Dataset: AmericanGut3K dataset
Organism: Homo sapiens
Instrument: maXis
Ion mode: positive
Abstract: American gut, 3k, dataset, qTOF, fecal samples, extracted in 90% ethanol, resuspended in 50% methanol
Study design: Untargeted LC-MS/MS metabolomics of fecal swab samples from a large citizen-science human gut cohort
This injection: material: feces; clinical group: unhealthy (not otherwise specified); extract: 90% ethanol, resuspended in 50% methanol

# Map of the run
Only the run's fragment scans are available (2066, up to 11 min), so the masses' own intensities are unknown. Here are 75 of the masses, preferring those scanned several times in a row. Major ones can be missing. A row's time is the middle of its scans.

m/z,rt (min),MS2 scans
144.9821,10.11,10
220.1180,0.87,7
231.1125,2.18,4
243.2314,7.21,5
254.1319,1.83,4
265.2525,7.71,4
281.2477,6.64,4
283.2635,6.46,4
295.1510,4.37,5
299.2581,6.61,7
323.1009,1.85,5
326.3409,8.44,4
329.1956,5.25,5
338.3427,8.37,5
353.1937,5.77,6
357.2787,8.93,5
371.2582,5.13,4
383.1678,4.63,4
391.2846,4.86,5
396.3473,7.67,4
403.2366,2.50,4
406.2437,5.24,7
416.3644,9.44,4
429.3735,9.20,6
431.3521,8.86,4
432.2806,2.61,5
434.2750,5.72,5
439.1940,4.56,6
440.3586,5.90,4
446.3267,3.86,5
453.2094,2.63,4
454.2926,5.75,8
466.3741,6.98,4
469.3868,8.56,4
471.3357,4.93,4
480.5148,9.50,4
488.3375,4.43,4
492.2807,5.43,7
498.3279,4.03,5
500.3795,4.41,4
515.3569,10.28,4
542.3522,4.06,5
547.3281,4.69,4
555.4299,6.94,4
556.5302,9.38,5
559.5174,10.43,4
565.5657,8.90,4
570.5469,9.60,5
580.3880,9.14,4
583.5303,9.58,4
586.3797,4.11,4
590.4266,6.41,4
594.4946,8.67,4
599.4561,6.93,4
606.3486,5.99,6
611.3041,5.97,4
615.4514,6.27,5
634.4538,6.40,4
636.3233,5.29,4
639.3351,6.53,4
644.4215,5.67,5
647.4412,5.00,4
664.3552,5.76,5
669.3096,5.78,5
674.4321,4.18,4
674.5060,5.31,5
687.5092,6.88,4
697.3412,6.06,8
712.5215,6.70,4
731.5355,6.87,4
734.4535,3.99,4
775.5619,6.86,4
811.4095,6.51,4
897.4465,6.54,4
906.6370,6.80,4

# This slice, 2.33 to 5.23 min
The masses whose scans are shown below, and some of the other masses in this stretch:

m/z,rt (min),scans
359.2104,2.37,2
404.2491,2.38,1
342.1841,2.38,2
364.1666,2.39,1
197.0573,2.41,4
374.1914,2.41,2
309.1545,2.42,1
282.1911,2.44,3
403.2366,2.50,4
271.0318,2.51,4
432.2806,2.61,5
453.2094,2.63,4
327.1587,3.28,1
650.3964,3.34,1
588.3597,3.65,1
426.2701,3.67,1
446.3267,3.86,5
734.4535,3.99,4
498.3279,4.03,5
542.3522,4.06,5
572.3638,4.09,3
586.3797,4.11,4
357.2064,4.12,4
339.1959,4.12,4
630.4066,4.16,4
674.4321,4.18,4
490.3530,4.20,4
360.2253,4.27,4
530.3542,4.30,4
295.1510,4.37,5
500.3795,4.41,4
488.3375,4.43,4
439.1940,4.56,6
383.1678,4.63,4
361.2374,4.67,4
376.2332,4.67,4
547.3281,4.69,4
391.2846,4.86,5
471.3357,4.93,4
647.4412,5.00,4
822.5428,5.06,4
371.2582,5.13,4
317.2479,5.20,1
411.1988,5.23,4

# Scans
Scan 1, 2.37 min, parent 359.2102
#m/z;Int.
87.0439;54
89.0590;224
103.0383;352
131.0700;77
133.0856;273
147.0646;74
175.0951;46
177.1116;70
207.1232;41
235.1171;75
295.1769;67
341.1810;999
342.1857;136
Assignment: Probably not a sample metabolite as such: magnesium adduct ion, MgC17H35O4S+. Estimated probability 0.81.

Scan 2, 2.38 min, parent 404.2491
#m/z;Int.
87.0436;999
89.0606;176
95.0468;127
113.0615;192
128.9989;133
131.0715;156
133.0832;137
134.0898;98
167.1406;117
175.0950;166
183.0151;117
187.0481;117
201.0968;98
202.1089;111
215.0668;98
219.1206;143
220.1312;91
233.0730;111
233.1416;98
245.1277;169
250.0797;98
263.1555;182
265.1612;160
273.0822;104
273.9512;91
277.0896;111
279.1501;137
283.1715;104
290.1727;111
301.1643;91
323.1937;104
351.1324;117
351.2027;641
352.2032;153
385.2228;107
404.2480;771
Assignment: Low-mass fragments fit 87.0436 C4H7O2+. No confident formula. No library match.

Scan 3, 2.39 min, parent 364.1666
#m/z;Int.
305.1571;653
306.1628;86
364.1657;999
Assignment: Best ion formula, uncertain: C21H22N3O3+. This scan alone may not settle the call.

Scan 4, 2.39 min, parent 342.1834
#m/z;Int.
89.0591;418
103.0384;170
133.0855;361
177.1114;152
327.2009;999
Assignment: Probably not a sample metabolite as such: magnesium adduct ion, MgC18H28N3S+. Estimated probability 0.64.

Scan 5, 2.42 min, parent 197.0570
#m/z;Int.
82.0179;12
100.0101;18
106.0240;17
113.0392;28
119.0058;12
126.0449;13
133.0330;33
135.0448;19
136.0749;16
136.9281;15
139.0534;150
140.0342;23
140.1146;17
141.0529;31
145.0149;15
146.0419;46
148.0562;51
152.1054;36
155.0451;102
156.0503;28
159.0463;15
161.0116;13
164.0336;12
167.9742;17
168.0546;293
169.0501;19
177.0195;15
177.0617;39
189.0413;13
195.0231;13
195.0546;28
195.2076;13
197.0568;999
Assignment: Best ion formula, uncertain: C11H10NaO2+. This ion alone may not settle the call. Estimated probability 0.73.
Annotated peaks: m/z 197.0568 C11H10NaO2+ precursor; m/z 168.0546 C10H9NaO+•; m/z 139.0534 C11H7+; m/z 113.0392 C9H5+ loss of C2H5NaO2

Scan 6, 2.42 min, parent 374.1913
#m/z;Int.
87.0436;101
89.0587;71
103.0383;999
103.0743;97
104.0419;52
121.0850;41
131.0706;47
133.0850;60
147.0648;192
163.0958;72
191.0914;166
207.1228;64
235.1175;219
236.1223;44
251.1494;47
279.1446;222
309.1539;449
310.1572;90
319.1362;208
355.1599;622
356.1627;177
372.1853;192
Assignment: Low-mass fragments fit 103.0383 C4H7O3+, 89.0587 C4H9O2+, 87.0436 C4H7O2+. No confident formula. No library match.

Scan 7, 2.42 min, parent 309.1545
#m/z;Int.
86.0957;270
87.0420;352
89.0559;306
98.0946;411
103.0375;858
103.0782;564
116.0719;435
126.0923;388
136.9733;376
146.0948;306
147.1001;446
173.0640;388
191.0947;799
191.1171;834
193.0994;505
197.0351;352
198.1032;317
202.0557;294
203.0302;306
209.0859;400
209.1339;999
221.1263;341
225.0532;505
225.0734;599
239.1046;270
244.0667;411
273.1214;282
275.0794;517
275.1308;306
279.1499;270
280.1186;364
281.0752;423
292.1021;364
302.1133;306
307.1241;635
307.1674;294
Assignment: Neutral losses: C6H10O5 to 147.1001. Low-mass fragments fit 86.0957 C5H12N+. Possible markers: 86.0957 (leucine or isoleucine immonium). No confident formula. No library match.

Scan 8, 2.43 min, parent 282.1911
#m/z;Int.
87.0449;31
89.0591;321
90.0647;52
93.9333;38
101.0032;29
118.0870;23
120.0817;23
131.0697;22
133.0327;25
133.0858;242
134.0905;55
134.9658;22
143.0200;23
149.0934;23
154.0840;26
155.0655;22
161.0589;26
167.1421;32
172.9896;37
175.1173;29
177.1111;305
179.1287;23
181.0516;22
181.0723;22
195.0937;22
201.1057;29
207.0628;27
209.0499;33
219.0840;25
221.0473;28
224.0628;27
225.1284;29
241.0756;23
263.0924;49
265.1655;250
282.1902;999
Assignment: Best ion formula, uncertain: C12H28NO6+. Estimated probability 0.87.
Annotated peaks: m/z 282.1902 C12H28NO6+ precursor; m/z 265.1655 C12H25O6+ loss of NH3; m/z 167.1421 C11H19O+; m/z 131.0697 C6H11O3+; m/z 118.0870 C5H12NO2+; m/z 89.0591 C4H9O2+; m/z 87.0449 C4H7O2+

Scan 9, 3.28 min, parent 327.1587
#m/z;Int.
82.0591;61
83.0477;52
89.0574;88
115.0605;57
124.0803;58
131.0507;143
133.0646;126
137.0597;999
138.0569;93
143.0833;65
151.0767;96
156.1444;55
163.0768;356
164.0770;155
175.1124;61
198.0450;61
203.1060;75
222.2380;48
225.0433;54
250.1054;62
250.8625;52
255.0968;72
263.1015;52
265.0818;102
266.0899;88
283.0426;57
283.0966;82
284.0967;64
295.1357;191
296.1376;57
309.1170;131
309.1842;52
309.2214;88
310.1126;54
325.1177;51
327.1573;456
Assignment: Ion formula C20H23O4+; adduct and structure open. Estimated probability 1.00.
Annotated peaks: m/z 327.1573 C20H23O4+ precursor; m/z 283.0966 C17H15O4+ loss of C3H8; m/z 203.1060 C13H15O2+; m/z 175.1124 C12H15O+; m/z 137.0597 C8H9O2+; m/z 133.0646 C9H9O+

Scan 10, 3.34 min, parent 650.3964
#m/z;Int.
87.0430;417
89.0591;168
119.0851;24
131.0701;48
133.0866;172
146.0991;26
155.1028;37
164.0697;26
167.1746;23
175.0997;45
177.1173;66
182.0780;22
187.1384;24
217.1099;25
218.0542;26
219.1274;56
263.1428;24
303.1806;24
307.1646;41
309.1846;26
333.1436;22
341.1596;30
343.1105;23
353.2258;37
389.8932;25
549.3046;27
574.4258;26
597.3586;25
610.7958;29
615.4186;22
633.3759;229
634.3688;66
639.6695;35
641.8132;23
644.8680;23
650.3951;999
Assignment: Ion formula C28H60NO15+; adduct and structure open. Estimated probability 0.93.
Annotated peaks: m/z 650.3951 C28H60NO15+ precursor; m/z 353.2258 C27H29+; m/z 341.1596 C17H25O7+; m/z 309.1846 C21H25O2+; m/z 303.1806 C15H27O6+; m/z 263.1428 C19H19O+; m/z 175.0997 C11H13NO+•; m/z 164.0697 C9H10NO2+; m/z 131.0701 C6H11O3+; m/z 119.0851 C9H11+; m/z 89.0591 C4H9O2+; m/z 87.0430 C4H7O2+

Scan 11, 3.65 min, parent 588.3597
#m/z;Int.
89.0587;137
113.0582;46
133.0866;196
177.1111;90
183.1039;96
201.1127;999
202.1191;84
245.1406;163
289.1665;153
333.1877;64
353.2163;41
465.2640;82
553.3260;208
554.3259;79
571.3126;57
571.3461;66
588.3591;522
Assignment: C26H54NO13+; most likely C26H50O13 as [M+NH4]+. No structure assigned. Estimated probability 0.93.
Possible structures for C26H50O13 [M+NH4]+ (probability): O=C(CCCCCCC(=O)OCCOCCOCCOCCOCCO)OCCOCCOCCOCCO (in silico) (19%); something else (81%)
Annotated peaks: m/z 588.3591 C26H54NO13+ precursor; m/z 353.2163 C16H33O8+; m/z 289.1665 C17H23NO3+•; m/z 245.1406 C15H19NO2+•; m/z 201.1127 C10H17O4+; m/z 89.0587 C4H9O2+

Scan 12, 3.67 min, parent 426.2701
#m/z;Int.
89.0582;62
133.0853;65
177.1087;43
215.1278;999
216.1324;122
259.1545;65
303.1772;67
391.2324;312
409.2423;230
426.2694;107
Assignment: C19H40NO9+; most likely C19H36O9 as [M+NH4]+. No structure assigned. Estimated probability 0.99.
Possible structures for C19H36O9 [M+NH4]+ (probability): O=C(O)CCCCCCCC(=O)OCCOCCOCCOCCOCCO (in silico) (19%); something else (81%)
Annotated peaks: m/z 426.2694 C19H40NO9+ precursor; m/z 409.2423 C19H37O9+ loss of NH3; m/z 391.2324 C19H35O8+ loss of H2O + NH3; m/z 215.1278 C11H19O4+

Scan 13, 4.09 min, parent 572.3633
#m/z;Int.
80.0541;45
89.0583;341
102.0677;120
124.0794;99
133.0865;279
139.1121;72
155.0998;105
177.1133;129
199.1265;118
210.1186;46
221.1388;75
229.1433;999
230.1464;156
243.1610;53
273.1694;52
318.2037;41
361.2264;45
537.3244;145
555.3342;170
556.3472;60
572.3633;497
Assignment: C26H54NO12+; most likely C26H50O12 as [M+NH4]+. No structure assigned. Estimated probability 0.94.
Possible structures for C26H50O12 [M+NH4]+ (probability): O=C(O)CCCCCCCCC(=O)OCCOCCOCCOCCOCCOCCOCCOCCO (in silico) (17%); O=C(CCCCCCCCC(=O)OCCOCCOCCOCCO)OCCOCCOCCOCCO (4%); something else (79%)
Annotated peaks: m/z 572.3633 C26H54NO12+ precursor; m/z 555.3342 C26H51O12+ loss of NH3; m/z 537.3244 C26H49O11+ loss of H2O + NH3; m/z 273.1694 C14H25O5+; m/z 229.1433 C12H21O4+; m/z 221.1388 C10H21O5+; m/z 139.1121 C9H15O+

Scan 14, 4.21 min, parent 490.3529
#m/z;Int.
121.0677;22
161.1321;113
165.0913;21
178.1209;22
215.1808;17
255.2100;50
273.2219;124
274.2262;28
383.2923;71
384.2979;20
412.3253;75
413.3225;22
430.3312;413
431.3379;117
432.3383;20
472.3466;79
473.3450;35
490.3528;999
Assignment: C29H48NO5+; most likely C29H47NO5 as [M+H]+. No structure assigned. Estimated probability 0.94. Class: Steroids and steroid derivatives.
Possible structures for C29H47NO5 [M+H]+ (probability): CC(=O)OC1CC(CO)CNC12OC1CC3C4CCC5CC(O)CCC5(C)C4CCC3(C)C1C2C (in silico) (15%); CC(=O)OC1CCC2(C)C(CCC3C2CCC2(C)C3CC3OC4(NCC(CO)CC4O)C(C)C32)C1 (in silico) (3%); something else (82%)
Annotated peaks: m/z 490.3528 C29H48NO5+ precursor; m/z 431.3379 C27H45NO3+•; m/z 430.3312 C27H44NO3+ loss of C2H4O2; m/z 383.2923 C26H39O2+; m/z 273.2219 C19H29O+; m/z 255.2100 C19H27+; m/z 165.0913 C10H13O2+; m/z 161.1321 C12H17+

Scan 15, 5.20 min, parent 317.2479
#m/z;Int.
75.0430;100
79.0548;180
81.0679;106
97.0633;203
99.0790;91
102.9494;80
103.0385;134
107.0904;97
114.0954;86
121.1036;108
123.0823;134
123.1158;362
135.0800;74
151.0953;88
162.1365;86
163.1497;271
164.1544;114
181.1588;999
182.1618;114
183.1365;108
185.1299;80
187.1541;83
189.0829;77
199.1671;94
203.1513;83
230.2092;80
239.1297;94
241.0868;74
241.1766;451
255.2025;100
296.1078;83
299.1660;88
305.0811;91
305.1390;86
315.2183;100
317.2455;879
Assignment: Ion formula C21H33O2+; adduct and structure open. Estimated probability 0.96.
Possible structures for C21H32O2 [M+H]+ (probability): 20-hydroxypregn-4-en-3-one, CC(O)C1CCC2C3CCC4=CC(=O)CCC4(C)C3CCC12C (24%); Methyl pimarate, C=CC1(C)C=C2CCC3C(C)(C(=O)OC)CCCC3(C)C2CC1 (15%); CC1CC2=CC(=O)CCC2(C)C2C(C)CC3(C)C(O)CCC3C12 (11%); something else (50%)
Annotated peaks: m/z 317.2455 C21H33O2+ precursor; m/z 183.1365 C11H19O2+; m/z 181.1588 C12H21O+; m/z 135.0800 C9H11O+; m/z 123.1158 C9H15+; m/z 79.0548 C6H7+; m/z 75.0430 C3H7O2+

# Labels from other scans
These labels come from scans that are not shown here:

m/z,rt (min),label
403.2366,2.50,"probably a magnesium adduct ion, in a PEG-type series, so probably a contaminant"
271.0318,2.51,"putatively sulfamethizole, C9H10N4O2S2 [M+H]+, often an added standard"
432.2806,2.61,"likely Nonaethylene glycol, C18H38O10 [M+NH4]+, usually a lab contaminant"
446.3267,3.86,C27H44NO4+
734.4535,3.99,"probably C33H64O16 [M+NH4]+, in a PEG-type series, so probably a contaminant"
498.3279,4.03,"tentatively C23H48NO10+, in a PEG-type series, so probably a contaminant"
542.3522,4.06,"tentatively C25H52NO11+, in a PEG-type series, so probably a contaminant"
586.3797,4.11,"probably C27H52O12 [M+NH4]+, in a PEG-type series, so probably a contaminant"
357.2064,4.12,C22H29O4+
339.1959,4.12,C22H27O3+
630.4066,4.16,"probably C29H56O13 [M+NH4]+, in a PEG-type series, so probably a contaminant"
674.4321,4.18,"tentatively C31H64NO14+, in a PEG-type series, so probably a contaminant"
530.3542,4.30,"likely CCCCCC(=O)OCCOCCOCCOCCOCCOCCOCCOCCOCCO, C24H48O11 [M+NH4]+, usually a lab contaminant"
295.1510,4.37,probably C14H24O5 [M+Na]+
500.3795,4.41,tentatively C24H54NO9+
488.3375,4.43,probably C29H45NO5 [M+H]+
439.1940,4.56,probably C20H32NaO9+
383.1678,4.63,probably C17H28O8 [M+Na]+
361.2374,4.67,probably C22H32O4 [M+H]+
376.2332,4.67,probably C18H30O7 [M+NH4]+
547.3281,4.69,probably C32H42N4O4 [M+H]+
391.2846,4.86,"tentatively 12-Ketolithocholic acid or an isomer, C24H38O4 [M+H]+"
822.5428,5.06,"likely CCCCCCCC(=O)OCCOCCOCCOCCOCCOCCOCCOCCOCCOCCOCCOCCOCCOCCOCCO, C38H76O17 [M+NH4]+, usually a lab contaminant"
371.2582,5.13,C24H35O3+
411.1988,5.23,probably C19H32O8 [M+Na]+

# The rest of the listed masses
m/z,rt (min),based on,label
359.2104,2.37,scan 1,"probably a magnesium adduct ion, in a PEG-type series, so probably a contaminant"
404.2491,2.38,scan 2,unknown
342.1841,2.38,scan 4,"probably a magnesium adduct ion, in a PEG-type series, so probably a contaminant"
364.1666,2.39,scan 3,tentatively C21H22N3O3+
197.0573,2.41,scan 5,"tentatively C11H10NaO2+, in a PEG-type series, so probably a contaminant"
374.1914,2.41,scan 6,unknown
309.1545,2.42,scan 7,unknown
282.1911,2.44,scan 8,tentatively C12H28NO6+
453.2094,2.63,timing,"probably [M+K]+ of the molecule that gives 432.2806 (likely Nonaethylene glycol), usually a lab contaminant"
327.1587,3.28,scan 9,C20H23O4+
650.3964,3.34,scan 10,C28H60NO15+
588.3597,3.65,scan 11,probably C26H50O13 [M+NH4]+
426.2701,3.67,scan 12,probably C19H36O9 [M+NH4]+
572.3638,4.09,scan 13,"probably C26H50O12 [M+NH4]+, in a PEG-type series, so probably a contaminant"
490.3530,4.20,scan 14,probably C29H47NO5 [M+H]+
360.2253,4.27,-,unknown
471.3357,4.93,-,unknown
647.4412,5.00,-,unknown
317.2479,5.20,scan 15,C21H33O2+

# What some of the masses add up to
- At 2.61 min, 2 masses probably come from one molecule, likely Nonaethylene glycol (C18H38O10), usually a lab contaminant: 432.2806 [M+NH4]+ and 453.2094 [M+K]+.